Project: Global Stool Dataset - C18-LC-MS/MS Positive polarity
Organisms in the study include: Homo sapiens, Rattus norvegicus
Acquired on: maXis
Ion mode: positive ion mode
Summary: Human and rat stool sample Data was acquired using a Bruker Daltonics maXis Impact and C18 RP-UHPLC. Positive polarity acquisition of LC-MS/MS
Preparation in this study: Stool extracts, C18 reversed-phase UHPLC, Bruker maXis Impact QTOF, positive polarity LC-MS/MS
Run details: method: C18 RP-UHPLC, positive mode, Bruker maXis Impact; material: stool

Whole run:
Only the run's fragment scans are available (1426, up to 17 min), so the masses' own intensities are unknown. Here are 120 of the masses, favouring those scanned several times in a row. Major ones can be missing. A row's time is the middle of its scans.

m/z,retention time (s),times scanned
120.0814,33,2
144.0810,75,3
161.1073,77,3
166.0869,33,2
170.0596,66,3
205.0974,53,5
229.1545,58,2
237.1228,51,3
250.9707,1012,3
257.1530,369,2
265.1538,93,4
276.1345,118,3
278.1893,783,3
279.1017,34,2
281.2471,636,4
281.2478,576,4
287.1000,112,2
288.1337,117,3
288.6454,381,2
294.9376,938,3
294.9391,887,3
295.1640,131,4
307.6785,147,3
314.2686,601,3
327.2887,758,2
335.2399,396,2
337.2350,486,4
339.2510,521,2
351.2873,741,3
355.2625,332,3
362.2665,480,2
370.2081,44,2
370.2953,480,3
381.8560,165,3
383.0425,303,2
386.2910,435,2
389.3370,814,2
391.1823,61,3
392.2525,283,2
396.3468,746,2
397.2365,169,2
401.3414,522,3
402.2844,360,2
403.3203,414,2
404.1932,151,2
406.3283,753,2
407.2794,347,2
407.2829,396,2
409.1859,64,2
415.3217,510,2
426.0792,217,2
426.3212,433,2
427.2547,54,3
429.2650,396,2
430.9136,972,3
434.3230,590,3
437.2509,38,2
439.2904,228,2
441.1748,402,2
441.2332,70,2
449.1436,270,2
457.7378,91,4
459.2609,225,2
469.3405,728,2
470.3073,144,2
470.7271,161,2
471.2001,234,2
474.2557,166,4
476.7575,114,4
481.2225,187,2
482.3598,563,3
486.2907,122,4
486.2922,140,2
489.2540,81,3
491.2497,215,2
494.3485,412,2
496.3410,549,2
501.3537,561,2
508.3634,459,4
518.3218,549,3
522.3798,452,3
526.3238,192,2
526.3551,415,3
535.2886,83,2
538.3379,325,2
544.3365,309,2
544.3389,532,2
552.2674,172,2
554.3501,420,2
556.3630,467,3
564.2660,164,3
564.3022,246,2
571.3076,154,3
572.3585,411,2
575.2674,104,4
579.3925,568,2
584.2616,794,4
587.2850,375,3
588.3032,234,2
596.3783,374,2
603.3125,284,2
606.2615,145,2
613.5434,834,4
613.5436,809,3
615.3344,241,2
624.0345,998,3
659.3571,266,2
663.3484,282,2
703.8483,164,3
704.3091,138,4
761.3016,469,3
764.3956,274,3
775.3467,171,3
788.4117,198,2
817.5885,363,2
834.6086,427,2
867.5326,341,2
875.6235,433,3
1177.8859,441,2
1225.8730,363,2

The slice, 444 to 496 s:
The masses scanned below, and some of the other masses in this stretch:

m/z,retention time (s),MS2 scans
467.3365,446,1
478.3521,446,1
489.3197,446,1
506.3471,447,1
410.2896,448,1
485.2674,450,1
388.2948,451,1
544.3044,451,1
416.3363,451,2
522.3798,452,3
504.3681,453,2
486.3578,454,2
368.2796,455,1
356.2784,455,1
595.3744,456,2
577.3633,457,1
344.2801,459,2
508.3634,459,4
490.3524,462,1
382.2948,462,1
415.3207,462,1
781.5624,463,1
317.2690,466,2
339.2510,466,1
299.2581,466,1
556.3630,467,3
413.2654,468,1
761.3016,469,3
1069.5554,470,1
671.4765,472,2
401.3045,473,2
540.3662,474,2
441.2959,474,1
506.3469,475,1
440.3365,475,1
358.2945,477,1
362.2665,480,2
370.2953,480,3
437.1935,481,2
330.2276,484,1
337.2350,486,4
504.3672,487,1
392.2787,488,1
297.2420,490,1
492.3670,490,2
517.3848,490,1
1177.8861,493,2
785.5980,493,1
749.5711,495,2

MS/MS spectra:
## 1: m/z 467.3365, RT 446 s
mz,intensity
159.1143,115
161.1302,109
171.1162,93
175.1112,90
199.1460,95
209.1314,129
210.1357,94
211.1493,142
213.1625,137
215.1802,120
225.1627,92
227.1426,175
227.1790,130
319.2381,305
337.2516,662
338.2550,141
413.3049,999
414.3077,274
Likely CC(CCC(=O)OCCCO)C1CCC2C3C(O)CC4CC(O)CCC4(C)C3CC(O)C12C or a close isomer (C27H46O6, [M+H]+). Class: Steroids and steroid derivatives.
Fragment ions: 171.1162: C13H15+; 175.1112: C12H15O+; 209.1314: C16H17+; 211.1493: C16H19+; 213.1625: C16H21+; 215.1802: C16H23+; 225.1627: C17H21+; 227.1426: C16H19O+; 227.1790: C17H23+; 337.2516: C24H33O+; 413.3049: C27H41O3+

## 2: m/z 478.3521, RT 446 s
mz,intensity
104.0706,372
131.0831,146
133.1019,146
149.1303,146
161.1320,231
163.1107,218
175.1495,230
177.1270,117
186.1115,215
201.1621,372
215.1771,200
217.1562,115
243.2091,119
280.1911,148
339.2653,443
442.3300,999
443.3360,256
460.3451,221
[M+H]+ of C28H47NO5; a weak lead is gamma-aminobutyroursodeoxycholic acid, CC(CCC(=O)NCCCC(=O)O)C1CCC2C3C(O)CC4CC(O)CCC4(C)C3CCC12C or something close to it.
Fragment ions: 104.0706: C4H10NO2+; 133.1019: C10H13+; 161.1320: C12H17+; 163.1107: C11H15O+; 177.1270: C12H17O+; 186.1115: C9H16NO3+; 201.1621: C15H21+; 243.2091: C18H27+; 280.1911: C16H26NO3+; 442.3300: C28H44NO3+

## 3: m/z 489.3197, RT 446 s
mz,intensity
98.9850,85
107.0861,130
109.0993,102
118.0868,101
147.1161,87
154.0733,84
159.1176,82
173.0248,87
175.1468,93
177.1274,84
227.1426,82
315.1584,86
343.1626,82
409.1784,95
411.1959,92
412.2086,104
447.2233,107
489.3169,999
Comes out with scan 1, and the two masses fit one molecule, C27H46O6, as [M+H]+ there and [M+Na]+ here. The ion is then C27H46NaO6+.

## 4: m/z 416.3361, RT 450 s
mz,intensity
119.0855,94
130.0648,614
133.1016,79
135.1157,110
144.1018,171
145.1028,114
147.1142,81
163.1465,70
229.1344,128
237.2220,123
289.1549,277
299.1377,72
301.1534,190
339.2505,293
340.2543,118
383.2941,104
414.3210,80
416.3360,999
Fragments with one fitting formula: 133.1016 C10H13+, 130.0648 C9H8N+, 119.0855 C9H11+. Commonly read as 130.0648 (indole methylene), though other structures fit.

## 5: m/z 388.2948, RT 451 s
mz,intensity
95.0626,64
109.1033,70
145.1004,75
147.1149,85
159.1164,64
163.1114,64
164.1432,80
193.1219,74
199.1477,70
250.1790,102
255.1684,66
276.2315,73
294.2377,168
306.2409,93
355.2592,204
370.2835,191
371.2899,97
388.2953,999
Precursor loses H2O to 370.2835. Fragments with one fitting formula: 164.1432 C11H18N+, 159.1164 C12H15+, 145.1004 C11H13+.

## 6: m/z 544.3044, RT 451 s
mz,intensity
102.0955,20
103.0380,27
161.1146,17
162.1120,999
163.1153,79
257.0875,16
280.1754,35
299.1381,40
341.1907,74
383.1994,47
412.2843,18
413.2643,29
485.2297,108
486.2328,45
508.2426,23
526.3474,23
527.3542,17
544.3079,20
C29H47KNO6+; most likely C29H47NO6 as [M+K]+. No structure assigned. Another ion of the same compound would help confirm this.
Fragment ions: 162.1120: C7H16NO3+; 383.1994: C22H32KO3+; 485.2297: C26H38KO6+; 544.3079: C29H47KNO6+ (precursor)

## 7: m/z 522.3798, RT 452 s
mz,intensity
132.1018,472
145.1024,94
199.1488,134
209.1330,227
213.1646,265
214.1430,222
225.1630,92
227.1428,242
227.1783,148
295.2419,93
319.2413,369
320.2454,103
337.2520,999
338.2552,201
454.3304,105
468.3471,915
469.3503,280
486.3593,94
Composition C30H52NO6+; not identified further.
Fragment ions: 132.1018: C6H14NO2+; 199.1488: C15H19+; 209.1330: C16H17+; 213.1646: C16H21+; 214.1430: C11H20NO3+; 225.1630: C17H21+; 227.1428: C16H19O+; 227.1783: C17H23+; 454.3304: C29H44NO3+; 468.3471: C30H46NO3+; 486.3593: C30H48NO4+

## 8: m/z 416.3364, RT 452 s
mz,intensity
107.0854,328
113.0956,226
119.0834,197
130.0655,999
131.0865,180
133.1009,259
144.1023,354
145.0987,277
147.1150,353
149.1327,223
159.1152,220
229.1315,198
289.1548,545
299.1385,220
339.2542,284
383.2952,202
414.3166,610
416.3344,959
Best ion formula, uncertain: C23H46NO5+.

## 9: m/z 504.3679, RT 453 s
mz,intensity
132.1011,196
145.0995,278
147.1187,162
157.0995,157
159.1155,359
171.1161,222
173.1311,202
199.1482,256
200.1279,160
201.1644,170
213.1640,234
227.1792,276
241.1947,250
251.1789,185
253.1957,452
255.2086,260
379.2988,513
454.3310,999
Best ion formula, uncertain: C30H50NO5+.
Fragment ions: 132.1011: C6H14NO2+; 159.1155: C12H15+; 171.1161: C13H15+; 173.1311: C13H17+; 199.1482: C15H19+; 200.1279: C10H18NO3+; 201.1644: C15H21+; 213.1640: C16H21+; 227.1792: C17H23+; 241.1947: C18H25+; 251.1789: C19H23+; 253.1957: C19H25+; 255.2086: C19H27+; 379.2988: C27H39O+; 454.3310: C29H44NO3+

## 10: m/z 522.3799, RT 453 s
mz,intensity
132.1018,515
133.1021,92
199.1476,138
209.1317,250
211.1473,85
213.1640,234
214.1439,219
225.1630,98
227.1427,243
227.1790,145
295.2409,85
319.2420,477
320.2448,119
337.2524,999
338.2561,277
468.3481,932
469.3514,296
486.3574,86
Composition C30H52NO6+; not identified further.
Fragment ions: 132.1018: C6H14NO2+; 199.1476: C15H19+; 209.1317: C16H17+; 211.1473: C16H19+; 213.1640: C16H21+; 214.1439: C11H20NO3+; 225.1630: C17H21+; 227.1427: C16H19O+; 227.1790: C17H23+; 468.3481: C30H46NO3+; 486.3574: C30H48NO4+

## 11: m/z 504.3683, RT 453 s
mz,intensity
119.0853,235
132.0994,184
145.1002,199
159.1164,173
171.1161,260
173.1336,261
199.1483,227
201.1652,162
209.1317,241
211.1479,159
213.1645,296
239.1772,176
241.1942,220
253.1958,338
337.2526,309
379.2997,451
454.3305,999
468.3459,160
Best ion formula, uncertain: C30H50NO5+.
Fragment ions: 119.0853: C9H11+; 145.1002: C11H13+; 159.1164: C12H15+; 171.1161: C13H15+; 199.1483: C15H19+; 209.1317: C16H17+; 211.1479: C16H19+; 213.1645: C16H21+; 241.1942: C18H25+; 253.1958: C19H25+; 379.2997: C27H39O+; 454.3305: C29H44NO3+; 468.3459: C30H46NO3+

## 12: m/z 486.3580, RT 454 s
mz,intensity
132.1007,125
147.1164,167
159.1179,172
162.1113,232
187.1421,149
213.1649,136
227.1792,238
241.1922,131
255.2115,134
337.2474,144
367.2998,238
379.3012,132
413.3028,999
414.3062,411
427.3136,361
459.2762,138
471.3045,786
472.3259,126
Best ion formula, uncertain: C30H48NO4+. Much of the strong signal is not assigned to this ion.

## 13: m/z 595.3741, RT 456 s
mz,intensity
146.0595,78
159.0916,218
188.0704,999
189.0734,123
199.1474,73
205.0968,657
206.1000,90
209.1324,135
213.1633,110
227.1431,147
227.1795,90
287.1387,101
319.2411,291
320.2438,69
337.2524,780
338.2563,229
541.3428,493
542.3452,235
Putatively Trp-CA (C35H50N2O6, [M+H]+): CC(CCC(=O)NC(Cc1c[nH]c2ccccc12)C(=O)O)C1CCC2C3C(O)CC4CC(O)CCC4(C)C3CC(O)C12C.
Fragment ions: 146.0595: C9H8NO+; 159.0916: C10H11N2+ tryptophan immonium; 188.0704: C11H10NO2+; 199.1474: C15H19+; 205.0968: C11H13N2O2+; 209.1324: C16H17+; 213.1633: C16H21+; 227.1431: C16H19O+; 227.1795: C17H23+; 287.1387: C16H19N2O3+; 319.2411: C24H31+; 337.2524: C24H33O+; 541.3428: C35H45N2O3+

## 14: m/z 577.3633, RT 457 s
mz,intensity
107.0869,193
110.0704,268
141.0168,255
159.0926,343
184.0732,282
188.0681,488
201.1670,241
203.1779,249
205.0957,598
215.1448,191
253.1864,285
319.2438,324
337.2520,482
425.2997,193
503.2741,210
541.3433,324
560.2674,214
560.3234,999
Best ion formula, uncertain: C35H49N2O5+.

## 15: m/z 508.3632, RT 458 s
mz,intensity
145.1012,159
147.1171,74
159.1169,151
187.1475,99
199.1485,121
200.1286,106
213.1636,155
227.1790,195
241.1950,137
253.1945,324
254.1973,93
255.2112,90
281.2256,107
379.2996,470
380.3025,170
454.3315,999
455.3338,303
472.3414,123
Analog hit: Anhydroscymnol | CC(CCC1OCC1CO)C1CCC2C3C(O)CC4CC(O)CCC4(C)C3CC(O)C12C | [M+H]+ | delta +57.0215 | +C2H3NO. Formula C29H49NO6, [M+H]+. The formula is firmer than the structure.
Fragment ions: 145.1012: C11H13+; 147.1171: C11H15+; 159.1169: C12H15+; 187.1475: C14H19+; 199.1485: C15H19+; 213.1636: C16H21+; 227.1790: C17H23+; 253.1945: C19H25+; 255.2112: C19H27+; 379.2996: C27H39O+; 454.3315: C29H44NO3+; 472.3414: C29H46NO4+

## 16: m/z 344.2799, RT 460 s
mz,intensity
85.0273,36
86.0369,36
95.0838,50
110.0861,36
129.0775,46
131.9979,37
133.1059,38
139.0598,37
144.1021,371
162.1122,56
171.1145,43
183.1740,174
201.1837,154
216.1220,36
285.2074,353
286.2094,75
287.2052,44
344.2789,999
Composition C19H38NO4+; not identified further.
Fragment ions: 85.0273: C4H5O2+; 144.1021: C7H14NO2+; 162.1122: C7H16NO3+; 183.1740: C12H23O+; 201.1837: C12H25O2+; 216.1220: C10H18NO4+; 285.2074: C16H29O4+; 344.2789: C19H38NO4+ (precursor)

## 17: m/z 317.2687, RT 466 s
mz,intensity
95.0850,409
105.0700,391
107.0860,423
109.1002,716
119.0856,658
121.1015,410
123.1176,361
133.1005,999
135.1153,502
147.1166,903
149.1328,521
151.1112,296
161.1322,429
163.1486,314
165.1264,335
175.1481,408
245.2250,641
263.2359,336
C18H37O4+; most likely C18H36O4 as [M+H]+. No structure assigned. Class: Fatty Acyls.
Fragment ions: 95.0850: C7H11+; 105.0700: C8H9+; 107.0860: C8H11+; 109.1002: C8H13+; 119.0856: C9H11+; 121.1015: C9H13+; 123.1176: C9H15+; 133.1005: C10H13+; 147.1166: C11H15+; 149.1328: C11H17+; 151.1112: C10H15O+; 161.1322: C12H17+; 163.1486: C12H19+; 165.1264: C11H17O+; 245.2250: C18H29+; 263.2359: C18H31O+

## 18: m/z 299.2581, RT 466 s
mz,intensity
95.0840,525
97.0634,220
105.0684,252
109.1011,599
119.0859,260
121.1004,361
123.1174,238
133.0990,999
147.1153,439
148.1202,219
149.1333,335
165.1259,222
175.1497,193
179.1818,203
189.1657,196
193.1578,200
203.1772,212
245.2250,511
Composition C18H35O3+; not identified further. Another ion of the same compound would help confirm this. Much of the strong signal is not assigned to this ion.

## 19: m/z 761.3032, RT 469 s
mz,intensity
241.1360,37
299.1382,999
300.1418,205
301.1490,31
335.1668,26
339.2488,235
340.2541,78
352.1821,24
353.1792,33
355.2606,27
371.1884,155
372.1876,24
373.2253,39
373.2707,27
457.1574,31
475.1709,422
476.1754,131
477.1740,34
[M+H]+ of C39H44N4O12; a weak lead is Bilirubin glucuronide, C=CC1=C(C)C(=Cc2[nH]c(Cc3[nH]c(C=C4NC(=O)C(C)=C4C=C)c(C)c3CCC(=O)O)c(CCC(=O)OC3OC(C(=O)O)C(O)C(O)C3O)c2C)NC1=O or something close to it. Class: Tetrapyrroles and derivatives.
Ranked candidates for C39H44N4O12 [M+H]+: Bilirubin glucuronide, C=CC1=C(C)C(=Cc2[nH]c(Cc3[nH]c(C=C4NC(=O)C(C)=C4C=C)c(C)c3CCC(=O)O)c(CCC(=O)OC3OC(C(=O)O)C(O)C(O)C3O)c2C)NC1=O (0.23); mono(glucosyluronic acid)bilirubin, C=CC1=C(C)C(=Cc2[nH]c(Cc3[nH]c(C=C4NC(=O)C(C)=C4C=C)c(C)c3CCC(=O)OC3OC(C(=O)O)C(O)C(O)C3O)c(CCC(=O)O)c2C)NC1=O (0.21); C=CC1=C(C)C(=Cc2[nH]c(Cc3[nH]c(C=C4NC(=O)C(C)=C4C=C)c(C)c3CCC(=O)O)c(CCC(=O)OC3C(O)C(O)OC(C(=O)O)C3O)c2C)NC1=O (0.03); C=CC1=C(C)C(=Cc2[nH]c(Cc3[nH]c(C=C4NC(=O)C(C)=C4C=C)c(C)c3CCC(=O)O)c(CCC(=O)OC3C(O)OC(C(=O)O)C(O)C3O)c2C)NC1=O (0.03); not listed (0.50)
Fragment ions: 299.1382: C17H19N2O3+

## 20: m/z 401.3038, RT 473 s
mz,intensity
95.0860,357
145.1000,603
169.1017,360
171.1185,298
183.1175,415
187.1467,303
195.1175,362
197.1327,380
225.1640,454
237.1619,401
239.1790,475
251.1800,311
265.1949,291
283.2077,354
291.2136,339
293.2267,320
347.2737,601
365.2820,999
Composition C26H41O3+; not identified further.
Ranked candidates for C26H40O3 [M+H]+: Inecalcitol, CC(CC#CC(C)(C)O)C1CCC2C(=CC=C3CC(O)CC(O)C3)CCCC21C (0.35); C=C1C(=CC=C2CCCC3(C)C(=CCCCC(C)(C)O)CCC23)CC(O)CC1O (0.05); not listed (0.60)
Fragment ions: 95.0860: C7H11+; 145.1000: C11H13+; 169.1017: C13H13+; 183.1175: C14H15+; 187.1467: C14H19+; 195.1175: C15H15+; 197.1327: C15H17+; 225.1640: C17H21+; 239.1790: C18H23+; 347.2737: C26H35+; 365.2820: C26H37O+

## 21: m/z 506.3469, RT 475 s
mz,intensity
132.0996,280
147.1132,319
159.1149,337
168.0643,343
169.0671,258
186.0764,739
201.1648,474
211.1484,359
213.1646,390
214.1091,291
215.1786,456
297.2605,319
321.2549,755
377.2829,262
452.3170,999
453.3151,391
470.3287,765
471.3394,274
Best ion formula, uncertain: C29H48NO6+. Class: Steroids and steroid derivatives.
Ranked candidates for C29H47NO6 [M+H]+: CC(CCC(=O)N1CC(O)CC1C(=O)O)C1CCC2C3C(O)CC4CC(O)CCC4(C)C3CCC12C (0.16); CCOC(=O)CNC(=O)CCC(C)C1CCC2C3C(OC=O)CC4CC(O)CCC4(C)C3CCC12C (0.04); COC(=O)CCC(C)C1CCC2C3CCC4CC(NC(=O)CCC(=O)O)CCC4(C)C3CC(O)C12C (0.04); not listed (0.76)
Fragment ions: 168.0643: C8H10NO3+; 186.0764: C8H12NO4+; 201.1648: C15H21+; 211.1484: C16H19+; 213.1646: C16H21+; 215.1786: C16H23+; 377.2829: C27H37O+; 452.3170: C29H42NO3+; 470.3287: C29H44NO4+

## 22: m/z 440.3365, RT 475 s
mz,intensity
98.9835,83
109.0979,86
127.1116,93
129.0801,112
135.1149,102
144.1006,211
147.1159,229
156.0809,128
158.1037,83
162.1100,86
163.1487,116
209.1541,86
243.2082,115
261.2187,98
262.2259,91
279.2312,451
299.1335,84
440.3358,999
Best ion formula, uncertain: C25H46NO5+.

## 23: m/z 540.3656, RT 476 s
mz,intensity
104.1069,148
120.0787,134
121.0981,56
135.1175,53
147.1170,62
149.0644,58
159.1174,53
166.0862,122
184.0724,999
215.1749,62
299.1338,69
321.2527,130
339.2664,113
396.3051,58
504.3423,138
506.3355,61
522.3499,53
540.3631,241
Best ion formula, uncertain: C26H55NO8P+.
Fragment ions: 104.1069: C5H14NO+; 135.1175: C10H15+; 147.1170: C11H15+; 159.1174: C12H15+; 166.0862: C9H12NO2+; 184.0724: C5H15NO4P+; 321.2527: C17H38O3P+; 339.2664: C17H40O4P+; 504.3423: C26H51NO6P+; 540.3631: C26H55NO8P+ (precursor)

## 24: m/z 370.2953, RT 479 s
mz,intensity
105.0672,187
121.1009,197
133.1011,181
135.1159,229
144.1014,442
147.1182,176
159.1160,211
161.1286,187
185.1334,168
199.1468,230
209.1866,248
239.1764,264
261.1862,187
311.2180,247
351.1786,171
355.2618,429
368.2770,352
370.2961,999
Best ion formula, uncertain: C21H40NO4+. Much of the strong signal is not assigned to this ion.

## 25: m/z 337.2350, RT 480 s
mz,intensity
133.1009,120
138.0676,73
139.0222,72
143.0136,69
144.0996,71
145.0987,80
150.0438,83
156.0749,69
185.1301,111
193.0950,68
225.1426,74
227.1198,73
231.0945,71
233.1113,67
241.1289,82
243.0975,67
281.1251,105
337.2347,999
Best ion formula, uncertain: C20H33O4+. A better scan would help confirm this.

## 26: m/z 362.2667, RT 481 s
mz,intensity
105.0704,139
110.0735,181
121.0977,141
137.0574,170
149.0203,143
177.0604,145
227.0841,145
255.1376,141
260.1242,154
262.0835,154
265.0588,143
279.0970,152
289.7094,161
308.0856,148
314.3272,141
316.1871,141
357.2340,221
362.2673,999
Best ion formula, uncertain: C22H36NO3+. A better scan would help confirm this. Much of the strong signal is not assigned to this ion.

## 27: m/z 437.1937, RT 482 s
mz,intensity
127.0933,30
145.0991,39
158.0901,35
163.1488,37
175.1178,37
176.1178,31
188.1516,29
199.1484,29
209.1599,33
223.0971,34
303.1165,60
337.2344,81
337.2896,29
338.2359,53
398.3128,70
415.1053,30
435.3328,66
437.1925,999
Best ion formula, uncertain: C24H30NaO6+.

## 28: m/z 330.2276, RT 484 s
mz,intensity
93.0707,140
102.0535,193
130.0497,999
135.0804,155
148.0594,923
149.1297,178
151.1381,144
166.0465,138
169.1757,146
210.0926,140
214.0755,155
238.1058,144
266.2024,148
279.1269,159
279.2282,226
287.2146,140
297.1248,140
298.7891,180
[M+H]+ of C17H31NO5; a weak lead is glutamate dodecanoic acid, CCCCCCCCCCCC(=O)NC(CCC(=O)O)C(=O)O or something close to it. Much of the strong signal is not assigned to this ion.

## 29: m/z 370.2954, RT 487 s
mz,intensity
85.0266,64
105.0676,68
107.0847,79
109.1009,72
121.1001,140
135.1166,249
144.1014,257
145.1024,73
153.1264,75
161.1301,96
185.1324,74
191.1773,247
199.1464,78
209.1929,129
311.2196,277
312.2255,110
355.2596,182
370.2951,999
Composition C21H40NO4+; not identified further.

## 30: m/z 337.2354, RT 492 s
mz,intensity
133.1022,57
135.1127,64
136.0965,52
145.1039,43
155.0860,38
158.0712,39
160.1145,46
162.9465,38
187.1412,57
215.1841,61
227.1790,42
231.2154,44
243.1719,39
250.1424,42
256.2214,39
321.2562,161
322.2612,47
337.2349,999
Fragments with one fitting formula: 136.0965 C5H14NO3+.

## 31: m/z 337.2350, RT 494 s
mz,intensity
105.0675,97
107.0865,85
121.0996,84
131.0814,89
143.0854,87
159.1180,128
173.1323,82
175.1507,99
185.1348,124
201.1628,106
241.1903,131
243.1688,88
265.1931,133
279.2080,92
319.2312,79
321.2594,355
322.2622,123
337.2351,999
Fragments with one fitting formula: 173.1323 C13H17+, 107.0865 C8H11+.

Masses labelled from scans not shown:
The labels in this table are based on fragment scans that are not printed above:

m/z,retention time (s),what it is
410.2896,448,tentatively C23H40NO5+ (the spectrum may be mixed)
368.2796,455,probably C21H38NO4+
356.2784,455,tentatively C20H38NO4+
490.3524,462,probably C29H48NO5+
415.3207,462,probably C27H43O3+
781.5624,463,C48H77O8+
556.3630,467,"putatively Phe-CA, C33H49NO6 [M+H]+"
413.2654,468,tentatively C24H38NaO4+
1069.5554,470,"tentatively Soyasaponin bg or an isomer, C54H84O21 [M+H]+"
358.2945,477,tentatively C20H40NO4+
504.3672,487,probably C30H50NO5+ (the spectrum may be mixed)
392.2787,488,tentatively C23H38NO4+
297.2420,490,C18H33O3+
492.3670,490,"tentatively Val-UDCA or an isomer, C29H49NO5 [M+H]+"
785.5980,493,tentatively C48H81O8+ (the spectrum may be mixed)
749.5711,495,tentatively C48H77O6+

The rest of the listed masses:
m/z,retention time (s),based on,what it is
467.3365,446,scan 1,"likely CC(CCC(=O)OCCCO)C1CCC2C3C(O)CC4CC(O)CCC4(C)C3CC(O)C12C or an isomer, C27H46O6 [M+H]+"
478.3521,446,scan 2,"tentatively gamma-aminobutyroursodeoxycholic acid or an isomer, C28H47NO5 [M+H]+"
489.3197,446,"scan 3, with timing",probably [M+Na]+ of the molecule that gives 467.3365 (C27H46O6)
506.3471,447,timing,probably [M+H]+ of the molecule that gives 544.3044 (C29H47NO6)
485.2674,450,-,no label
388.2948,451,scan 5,no label
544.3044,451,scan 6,probably C29H47NO6 [M+K]+
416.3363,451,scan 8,tentatively C23H46NO5+
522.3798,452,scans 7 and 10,C30H52NO6+
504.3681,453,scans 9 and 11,tentatively C30H50NO5+
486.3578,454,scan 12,tentatively C30H48NO4+ (the spectrum may be mixed)
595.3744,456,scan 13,"putatively Trp-CA, C35H50N2O6 [M+H]+"
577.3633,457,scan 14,tentatively C35H49N2O5+
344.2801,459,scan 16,C19H38NO4+
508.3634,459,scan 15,probably C29H49NO6 [M+H]+
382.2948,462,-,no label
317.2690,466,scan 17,probably C18H36O4 [M+H]+
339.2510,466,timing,probably [M+Na]+ of the molecule that gives 317.2690 (C18H36O4)
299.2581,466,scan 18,probably C18H35O3+ (the spectrum may be mixed)
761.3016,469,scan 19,"tentatively Bilirubin glucuronide or an isomer, C39H44N4O12 [M+H]+"
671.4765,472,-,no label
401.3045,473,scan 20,C26H41O3+
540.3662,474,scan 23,tentatively C26H55NO8P+
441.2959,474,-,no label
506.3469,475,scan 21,tentatively C29H48NO6+
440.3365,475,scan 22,tentatively C25H46NO5+
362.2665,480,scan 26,tentatively C22H36NO3+ (the spectrum may be mixed)
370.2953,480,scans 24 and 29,tentatively C21H40NO4+ (the spectrum may be mixed)
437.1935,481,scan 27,tentatively C24H30NaO6+
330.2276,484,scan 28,"tentatively glutamate dodecanoic acid or an isomer, C17H31NO5 [M+H]+ (the spectrum may be mixed)"
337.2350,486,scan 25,tentatively C20H33O4+
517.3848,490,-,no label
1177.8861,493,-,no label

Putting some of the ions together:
- At 446 s, 2 masses probably come from one molecule, likely CC(CCC(=O)OCCCO)C1CCC2C3C(O)CC4CC(O)CCC4(C)C3CC(O)C12C or an isomer (C27H46O6): 467.3365 [M+H]+ and 489.3197 [M+Na]+.
- At 451 s, 2 masses probably come from one molecule, C29H47NO6: 544.3044 [M+K]+ and 506.3471 [M+H]+.
- At 466 s, 2 masses probably come from one molecule, C18H36O4: 317.2690 [M+H]+ and 339.2510 [M+Na]+.